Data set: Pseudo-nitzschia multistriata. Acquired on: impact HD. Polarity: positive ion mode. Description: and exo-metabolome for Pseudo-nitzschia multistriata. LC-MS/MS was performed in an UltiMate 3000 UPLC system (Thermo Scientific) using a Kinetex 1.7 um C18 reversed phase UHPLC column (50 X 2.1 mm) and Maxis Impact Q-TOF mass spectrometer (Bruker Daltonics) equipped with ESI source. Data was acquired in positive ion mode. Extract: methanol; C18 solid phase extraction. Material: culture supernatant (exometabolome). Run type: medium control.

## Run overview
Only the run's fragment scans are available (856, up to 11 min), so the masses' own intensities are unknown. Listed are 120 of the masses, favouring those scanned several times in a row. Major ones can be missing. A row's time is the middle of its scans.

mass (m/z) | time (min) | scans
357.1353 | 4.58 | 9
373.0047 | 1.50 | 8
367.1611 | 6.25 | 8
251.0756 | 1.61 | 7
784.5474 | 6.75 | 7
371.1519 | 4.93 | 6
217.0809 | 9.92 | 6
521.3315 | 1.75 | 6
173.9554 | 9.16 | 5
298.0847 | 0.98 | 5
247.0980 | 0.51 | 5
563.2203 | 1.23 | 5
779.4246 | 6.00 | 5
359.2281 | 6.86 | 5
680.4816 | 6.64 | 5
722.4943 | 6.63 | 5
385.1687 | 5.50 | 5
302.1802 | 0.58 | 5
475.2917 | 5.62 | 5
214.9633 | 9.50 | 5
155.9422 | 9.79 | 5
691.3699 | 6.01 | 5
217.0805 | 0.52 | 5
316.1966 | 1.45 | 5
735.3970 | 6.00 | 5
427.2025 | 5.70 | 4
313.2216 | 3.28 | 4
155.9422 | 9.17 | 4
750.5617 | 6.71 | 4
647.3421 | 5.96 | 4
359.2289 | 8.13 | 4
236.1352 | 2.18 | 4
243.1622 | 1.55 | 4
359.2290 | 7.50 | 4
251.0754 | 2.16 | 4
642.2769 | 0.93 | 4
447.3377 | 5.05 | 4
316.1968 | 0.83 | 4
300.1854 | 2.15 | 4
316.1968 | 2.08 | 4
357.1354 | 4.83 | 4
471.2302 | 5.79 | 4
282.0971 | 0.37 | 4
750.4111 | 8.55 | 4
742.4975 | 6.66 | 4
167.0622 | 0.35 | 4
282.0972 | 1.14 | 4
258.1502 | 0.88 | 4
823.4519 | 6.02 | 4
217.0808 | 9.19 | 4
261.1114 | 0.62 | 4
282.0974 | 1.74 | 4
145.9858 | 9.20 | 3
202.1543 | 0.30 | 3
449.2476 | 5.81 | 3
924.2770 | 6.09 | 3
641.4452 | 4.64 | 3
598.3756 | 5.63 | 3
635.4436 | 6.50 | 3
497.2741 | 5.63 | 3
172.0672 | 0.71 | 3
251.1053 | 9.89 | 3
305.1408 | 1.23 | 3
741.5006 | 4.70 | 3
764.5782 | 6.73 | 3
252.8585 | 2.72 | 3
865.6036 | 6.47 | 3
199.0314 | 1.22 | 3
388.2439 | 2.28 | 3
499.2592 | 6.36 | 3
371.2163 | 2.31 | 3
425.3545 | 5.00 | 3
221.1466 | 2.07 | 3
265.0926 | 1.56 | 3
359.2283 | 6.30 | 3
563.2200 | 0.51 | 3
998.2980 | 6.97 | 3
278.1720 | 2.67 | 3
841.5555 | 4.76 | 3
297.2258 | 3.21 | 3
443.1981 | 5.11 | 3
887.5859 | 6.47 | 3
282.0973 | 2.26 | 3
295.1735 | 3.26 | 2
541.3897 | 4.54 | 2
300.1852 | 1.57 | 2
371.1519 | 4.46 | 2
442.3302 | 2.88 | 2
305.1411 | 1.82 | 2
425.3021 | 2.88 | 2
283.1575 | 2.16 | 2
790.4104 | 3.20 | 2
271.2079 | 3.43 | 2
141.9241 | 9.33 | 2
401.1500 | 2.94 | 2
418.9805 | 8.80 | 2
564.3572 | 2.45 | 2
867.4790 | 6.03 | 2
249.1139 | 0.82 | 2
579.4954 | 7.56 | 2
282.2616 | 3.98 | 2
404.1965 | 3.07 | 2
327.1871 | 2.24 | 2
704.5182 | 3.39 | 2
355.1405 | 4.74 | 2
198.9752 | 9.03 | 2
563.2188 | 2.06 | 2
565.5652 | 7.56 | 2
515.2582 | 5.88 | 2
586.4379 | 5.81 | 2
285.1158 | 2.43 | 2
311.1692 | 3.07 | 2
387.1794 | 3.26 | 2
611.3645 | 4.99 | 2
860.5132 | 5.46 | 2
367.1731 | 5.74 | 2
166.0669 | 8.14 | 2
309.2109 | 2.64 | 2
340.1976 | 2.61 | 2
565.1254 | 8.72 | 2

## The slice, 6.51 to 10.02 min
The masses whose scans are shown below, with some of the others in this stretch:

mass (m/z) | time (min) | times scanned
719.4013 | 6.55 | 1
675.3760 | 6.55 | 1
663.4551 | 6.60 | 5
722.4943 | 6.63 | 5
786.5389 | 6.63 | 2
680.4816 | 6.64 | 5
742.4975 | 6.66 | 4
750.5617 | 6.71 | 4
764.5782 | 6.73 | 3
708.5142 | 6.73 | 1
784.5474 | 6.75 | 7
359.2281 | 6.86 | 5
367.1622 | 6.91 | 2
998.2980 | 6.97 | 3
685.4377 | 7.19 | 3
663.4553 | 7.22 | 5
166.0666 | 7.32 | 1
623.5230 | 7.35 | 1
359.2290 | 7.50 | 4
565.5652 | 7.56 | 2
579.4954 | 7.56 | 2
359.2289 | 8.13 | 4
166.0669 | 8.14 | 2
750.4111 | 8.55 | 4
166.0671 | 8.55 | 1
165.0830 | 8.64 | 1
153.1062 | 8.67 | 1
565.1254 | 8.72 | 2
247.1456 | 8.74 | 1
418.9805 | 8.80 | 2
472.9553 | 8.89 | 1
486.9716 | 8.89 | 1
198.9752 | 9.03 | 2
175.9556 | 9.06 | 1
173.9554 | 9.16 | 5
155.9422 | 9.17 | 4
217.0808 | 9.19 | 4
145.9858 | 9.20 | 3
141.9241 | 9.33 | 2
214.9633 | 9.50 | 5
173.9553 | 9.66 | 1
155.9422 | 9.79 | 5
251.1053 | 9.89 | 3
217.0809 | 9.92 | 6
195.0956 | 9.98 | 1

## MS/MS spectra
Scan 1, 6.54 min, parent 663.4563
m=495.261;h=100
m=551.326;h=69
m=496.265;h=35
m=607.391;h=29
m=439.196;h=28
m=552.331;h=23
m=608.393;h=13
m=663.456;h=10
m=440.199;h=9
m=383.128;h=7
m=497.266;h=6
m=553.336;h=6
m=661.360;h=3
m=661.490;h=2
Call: The ion is C42H64O4P+. This scan alone may not settle the call.

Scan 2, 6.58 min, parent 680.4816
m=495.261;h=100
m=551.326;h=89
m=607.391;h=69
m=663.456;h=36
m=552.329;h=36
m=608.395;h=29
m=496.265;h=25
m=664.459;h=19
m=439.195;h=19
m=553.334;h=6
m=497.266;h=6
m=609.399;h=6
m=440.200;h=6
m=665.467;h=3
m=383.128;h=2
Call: Ion formula probably C42H67NO4P+.

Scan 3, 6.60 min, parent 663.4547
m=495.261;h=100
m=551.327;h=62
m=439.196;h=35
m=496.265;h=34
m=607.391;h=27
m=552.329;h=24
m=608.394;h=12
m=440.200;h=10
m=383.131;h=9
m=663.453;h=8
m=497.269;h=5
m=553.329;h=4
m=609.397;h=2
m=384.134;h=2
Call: The ion is C42H64O4P+. This scan alone may not settle the call.

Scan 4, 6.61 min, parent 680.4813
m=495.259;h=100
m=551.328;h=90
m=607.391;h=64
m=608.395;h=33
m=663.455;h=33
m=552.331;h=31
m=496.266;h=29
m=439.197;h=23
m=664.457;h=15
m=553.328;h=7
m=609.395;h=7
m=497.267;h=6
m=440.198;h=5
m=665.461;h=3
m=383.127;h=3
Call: Ion formula probably C42H67NO4P+.

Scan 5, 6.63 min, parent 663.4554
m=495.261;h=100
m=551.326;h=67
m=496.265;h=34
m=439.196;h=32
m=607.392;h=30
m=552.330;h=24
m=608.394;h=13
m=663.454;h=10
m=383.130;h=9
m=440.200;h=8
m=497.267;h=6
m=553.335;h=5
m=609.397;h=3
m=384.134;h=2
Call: The ion is C42H64O4P+. This scan alone may not settle the call.

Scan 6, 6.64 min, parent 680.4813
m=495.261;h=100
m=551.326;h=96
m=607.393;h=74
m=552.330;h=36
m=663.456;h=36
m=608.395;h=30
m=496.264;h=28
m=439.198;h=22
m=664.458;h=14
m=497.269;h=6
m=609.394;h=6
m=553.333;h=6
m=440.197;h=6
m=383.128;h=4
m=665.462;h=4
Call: Ion formula probably C42H67NO4P+.

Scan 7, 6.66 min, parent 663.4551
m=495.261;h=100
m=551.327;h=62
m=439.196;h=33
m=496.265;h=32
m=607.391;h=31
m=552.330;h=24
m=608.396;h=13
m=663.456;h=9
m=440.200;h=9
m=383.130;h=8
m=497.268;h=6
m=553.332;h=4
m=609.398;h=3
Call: The ion is C42H64O4P+. This scan alone may not settle the call.

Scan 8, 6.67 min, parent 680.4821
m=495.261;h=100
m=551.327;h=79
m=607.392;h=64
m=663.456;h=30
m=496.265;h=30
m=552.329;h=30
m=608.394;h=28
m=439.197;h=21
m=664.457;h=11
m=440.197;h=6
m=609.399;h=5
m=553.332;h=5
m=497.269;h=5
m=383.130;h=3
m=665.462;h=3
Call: Ion formula probably C42H67NO4P+.

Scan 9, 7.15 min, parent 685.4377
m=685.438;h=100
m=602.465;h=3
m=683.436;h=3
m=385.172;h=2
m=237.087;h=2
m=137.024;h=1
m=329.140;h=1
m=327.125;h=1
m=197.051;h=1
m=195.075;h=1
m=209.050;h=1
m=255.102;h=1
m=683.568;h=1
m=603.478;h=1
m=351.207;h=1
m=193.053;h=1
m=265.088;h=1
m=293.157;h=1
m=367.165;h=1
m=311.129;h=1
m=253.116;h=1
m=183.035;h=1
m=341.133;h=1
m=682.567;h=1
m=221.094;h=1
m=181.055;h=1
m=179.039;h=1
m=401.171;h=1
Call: The ion is C42H63NaO4P+. This ion alone may not settle the call.

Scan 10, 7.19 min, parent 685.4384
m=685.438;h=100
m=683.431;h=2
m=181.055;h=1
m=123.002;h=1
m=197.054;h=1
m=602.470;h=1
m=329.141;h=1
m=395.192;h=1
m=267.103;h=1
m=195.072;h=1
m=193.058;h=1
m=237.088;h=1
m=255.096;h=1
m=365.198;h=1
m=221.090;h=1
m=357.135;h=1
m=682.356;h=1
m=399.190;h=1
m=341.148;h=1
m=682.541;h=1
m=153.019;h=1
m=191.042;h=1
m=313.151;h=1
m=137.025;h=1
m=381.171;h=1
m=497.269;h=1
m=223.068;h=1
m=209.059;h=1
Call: The ion is C42H63NaO4P+. This ion alone may not settle the call.

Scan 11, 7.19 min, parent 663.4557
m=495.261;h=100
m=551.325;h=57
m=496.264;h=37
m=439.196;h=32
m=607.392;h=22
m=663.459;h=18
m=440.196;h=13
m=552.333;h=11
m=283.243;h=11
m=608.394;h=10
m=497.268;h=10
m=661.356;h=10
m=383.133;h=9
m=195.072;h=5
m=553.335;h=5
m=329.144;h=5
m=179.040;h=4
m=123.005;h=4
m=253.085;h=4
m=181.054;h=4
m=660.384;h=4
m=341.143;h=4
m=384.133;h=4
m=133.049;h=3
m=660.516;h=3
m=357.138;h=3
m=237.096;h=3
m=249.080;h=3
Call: The ion is C42H64O4P+. This scan alone may not settle the call. Some main peaks are unassigned, so the spectrum may be mixed.

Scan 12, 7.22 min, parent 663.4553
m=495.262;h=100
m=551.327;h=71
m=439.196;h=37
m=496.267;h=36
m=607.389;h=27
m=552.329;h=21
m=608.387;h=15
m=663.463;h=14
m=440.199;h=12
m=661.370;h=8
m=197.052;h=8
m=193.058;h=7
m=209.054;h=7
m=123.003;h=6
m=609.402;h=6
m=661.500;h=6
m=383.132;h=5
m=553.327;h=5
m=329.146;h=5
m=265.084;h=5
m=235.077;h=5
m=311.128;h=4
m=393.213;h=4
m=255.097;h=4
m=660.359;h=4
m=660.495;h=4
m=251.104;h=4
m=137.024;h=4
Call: The ion is C42H64O4P+. This scan alone may not settle the call.

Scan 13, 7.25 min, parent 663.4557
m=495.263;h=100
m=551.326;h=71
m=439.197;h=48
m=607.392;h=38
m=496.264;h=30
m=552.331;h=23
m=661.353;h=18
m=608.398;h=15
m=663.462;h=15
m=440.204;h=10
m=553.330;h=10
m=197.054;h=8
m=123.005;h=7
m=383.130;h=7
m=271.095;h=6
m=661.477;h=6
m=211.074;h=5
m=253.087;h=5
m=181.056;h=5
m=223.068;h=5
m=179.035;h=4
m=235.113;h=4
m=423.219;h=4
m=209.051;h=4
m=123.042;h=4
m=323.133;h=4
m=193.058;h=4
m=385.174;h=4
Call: [M+H]+ of C42H63O4P, probably Tris(2,4-di-tert-butylphenyl)phosphate, CC(C)(C)c1ccc(OP(=O)(Oc2ccc(C(C)(C)C)cc2C(C)(C)C)Oc2ccc(C(C)(C)C)cc2C(C)(C)C)c(C(C)(C)C)c1.

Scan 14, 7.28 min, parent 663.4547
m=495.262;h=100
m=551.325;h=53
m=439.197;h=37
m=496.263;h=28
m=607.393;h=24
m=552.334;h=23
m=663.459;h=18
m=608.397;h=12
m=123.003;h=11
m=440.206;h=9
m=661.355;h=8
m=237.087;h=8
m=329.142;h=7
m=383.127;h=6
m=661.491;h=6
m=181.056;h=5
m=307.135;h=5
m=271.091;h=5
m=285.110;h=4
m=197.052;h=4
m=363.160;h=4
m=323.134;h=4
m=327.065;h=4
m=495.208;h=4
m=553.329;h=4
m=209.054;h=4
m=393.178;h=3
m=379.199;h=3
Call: The ion is C42H64O4P+. This scan alone may not settle the call.

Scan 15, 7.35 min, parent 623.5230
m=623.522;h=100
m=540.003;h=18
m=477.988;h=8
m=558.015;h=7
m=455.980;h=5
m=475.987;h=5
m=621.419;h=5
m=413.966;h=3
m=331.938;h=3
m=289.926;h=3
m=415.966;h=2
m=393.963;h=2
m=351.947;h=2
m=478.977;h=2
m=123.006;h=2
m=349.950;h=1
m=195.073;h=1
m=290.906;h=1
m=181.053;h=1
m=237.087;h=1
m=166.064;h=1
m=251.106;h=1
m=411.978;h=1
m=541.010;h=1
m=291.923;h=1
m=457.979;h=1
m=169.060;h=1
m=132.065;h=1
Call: Fragments with one fitting formula: 169.060 C7H9N2O3+, 132.065 C5H10NO3+. No confident formula. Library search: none.

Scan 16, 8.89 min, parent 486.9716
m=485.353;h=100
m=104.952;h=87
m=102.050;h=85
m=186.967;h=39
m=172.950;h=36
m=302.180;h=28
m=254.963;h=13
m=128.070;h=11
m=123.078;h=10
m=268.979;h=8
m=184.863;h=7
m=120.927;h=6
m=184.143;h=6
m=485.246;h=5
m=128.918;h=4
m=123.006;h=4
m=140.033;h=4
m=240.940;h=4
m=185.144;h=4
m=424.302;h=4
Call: Likely inorganic or metal-containing ion. This scan alone may not settle the call.

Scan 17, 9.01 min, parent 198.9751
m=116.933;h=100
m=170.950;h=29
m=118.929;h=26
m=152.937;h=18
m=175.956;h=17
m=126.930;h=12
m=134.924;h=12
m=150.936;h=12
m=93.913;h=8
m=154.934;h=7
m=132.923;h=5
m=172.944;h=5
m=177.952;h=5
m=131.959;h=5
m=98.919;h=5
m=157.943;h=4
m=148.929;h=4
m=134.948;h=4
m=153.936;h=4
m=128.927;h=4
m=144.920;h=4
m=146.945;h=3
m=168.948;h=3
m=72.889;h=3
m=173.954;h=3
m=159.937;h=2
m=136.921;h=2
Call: Likely inorganic or metal-containing ion.

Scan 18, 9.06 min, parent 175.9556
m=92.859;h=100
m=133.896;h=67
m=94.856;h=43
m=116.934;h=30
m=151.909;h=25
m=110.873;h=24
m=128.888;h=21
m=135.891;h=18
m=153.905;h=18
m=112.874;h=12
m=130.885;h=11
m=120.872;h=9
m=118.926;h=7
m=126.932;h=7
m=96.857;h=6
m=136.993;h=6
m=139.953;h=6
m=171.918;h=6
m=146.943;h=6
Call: Likely inorganic or metal-containing ion.

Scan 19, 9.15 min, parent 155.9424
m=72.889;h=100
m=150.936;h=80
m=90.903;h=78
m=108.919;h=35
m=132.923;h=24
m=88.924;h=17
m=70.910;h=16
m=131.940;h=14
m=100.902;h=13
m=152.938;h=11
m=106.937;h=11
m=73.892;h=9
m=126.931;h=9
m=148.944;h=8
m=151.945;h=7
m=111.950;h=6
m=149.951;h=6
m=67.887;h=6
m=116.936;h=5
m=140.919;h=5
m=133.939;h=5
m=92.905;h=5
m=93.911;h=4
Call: Likely inorganic or metal-containing ion.

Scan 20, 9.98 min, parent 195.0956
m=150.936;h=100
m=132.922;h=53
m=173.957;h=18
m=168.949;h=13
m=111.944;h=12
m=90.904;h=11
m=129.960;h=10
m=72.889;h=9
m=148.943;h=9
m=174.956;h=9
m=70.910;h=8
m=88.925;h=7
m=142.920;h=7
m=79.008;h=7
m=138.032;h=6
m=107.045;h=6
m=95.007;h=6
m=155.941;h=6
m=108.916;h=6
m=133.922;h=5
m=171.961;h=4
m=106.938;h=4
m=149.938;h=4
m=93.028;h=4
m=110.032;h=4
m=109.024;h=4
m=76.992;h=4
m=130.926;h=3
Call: Likely inorganic or metal-containing ion.

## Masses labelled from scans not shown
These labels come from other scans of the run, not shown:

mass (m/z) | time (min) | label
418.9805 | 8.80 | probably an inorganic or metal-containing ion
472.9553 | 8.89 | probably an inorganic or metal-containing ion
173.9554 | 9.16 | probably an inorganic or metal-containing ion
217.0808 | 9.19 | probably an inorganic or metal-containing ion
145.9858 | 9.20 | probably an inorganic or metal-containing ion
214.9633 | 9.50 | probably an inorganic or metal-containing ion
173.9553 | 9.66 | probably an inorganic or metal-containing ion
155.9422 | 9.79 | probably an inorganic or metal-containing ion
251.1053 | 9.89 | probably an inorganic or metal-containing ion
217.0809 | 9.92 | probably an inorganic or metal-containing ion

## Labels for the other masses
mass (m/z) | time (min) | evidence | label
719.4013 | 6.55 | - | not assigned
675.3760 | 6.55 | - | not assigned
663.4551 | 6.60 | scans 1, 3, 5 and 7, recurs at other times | probably C42H64O4P+ (perhaps background, or a peak's tail)
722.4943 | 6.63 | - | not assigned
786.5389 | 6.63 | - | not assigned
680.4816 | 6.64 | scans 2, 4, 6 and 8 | tentatively C42H67NO4P+
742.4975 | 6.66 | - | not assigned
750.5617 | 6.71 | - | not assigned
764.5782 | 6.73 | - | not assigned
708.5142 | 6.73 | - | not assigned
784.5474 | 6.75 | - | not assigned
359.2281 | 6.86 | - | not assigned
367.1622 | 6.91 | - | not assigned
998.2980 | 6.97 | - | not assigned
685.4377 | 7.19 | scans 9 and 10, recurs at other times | probably C42H63NaO4P+ (perhaps background, or a peak's tail)
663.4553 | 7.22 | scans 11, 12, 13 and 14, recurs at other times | likely Tris(2,4-di-tert-butylphenyl)phosphate, C42H63O4P [M+H]+, usually a lab contaminant (perhaps background, or a peak's tail)
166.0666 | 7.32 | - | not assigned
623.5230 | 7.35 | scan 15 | not assigned
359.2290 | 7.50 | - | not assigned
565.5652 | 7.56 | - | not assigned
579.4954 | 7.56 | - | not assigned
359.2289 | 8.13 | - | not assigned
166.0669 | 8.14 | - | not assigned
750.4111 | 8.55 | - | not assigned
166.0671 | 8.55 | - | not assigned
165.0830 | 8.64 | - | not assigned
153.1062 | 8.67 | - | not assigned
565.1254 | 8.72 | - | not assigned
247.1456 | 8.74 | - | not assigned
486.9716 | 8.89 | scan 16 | probably an inorganic or metal-containing ion
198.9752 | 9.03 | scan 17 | probably an inorganic or metal-containing ion
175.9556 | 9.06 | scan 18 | probably an inorganic or metal-containing ion
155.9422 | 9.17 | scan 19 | probably an inorganic or metal-containing ion
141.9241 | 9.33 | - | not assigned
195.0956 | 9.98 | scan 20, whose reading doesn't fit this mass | not assigned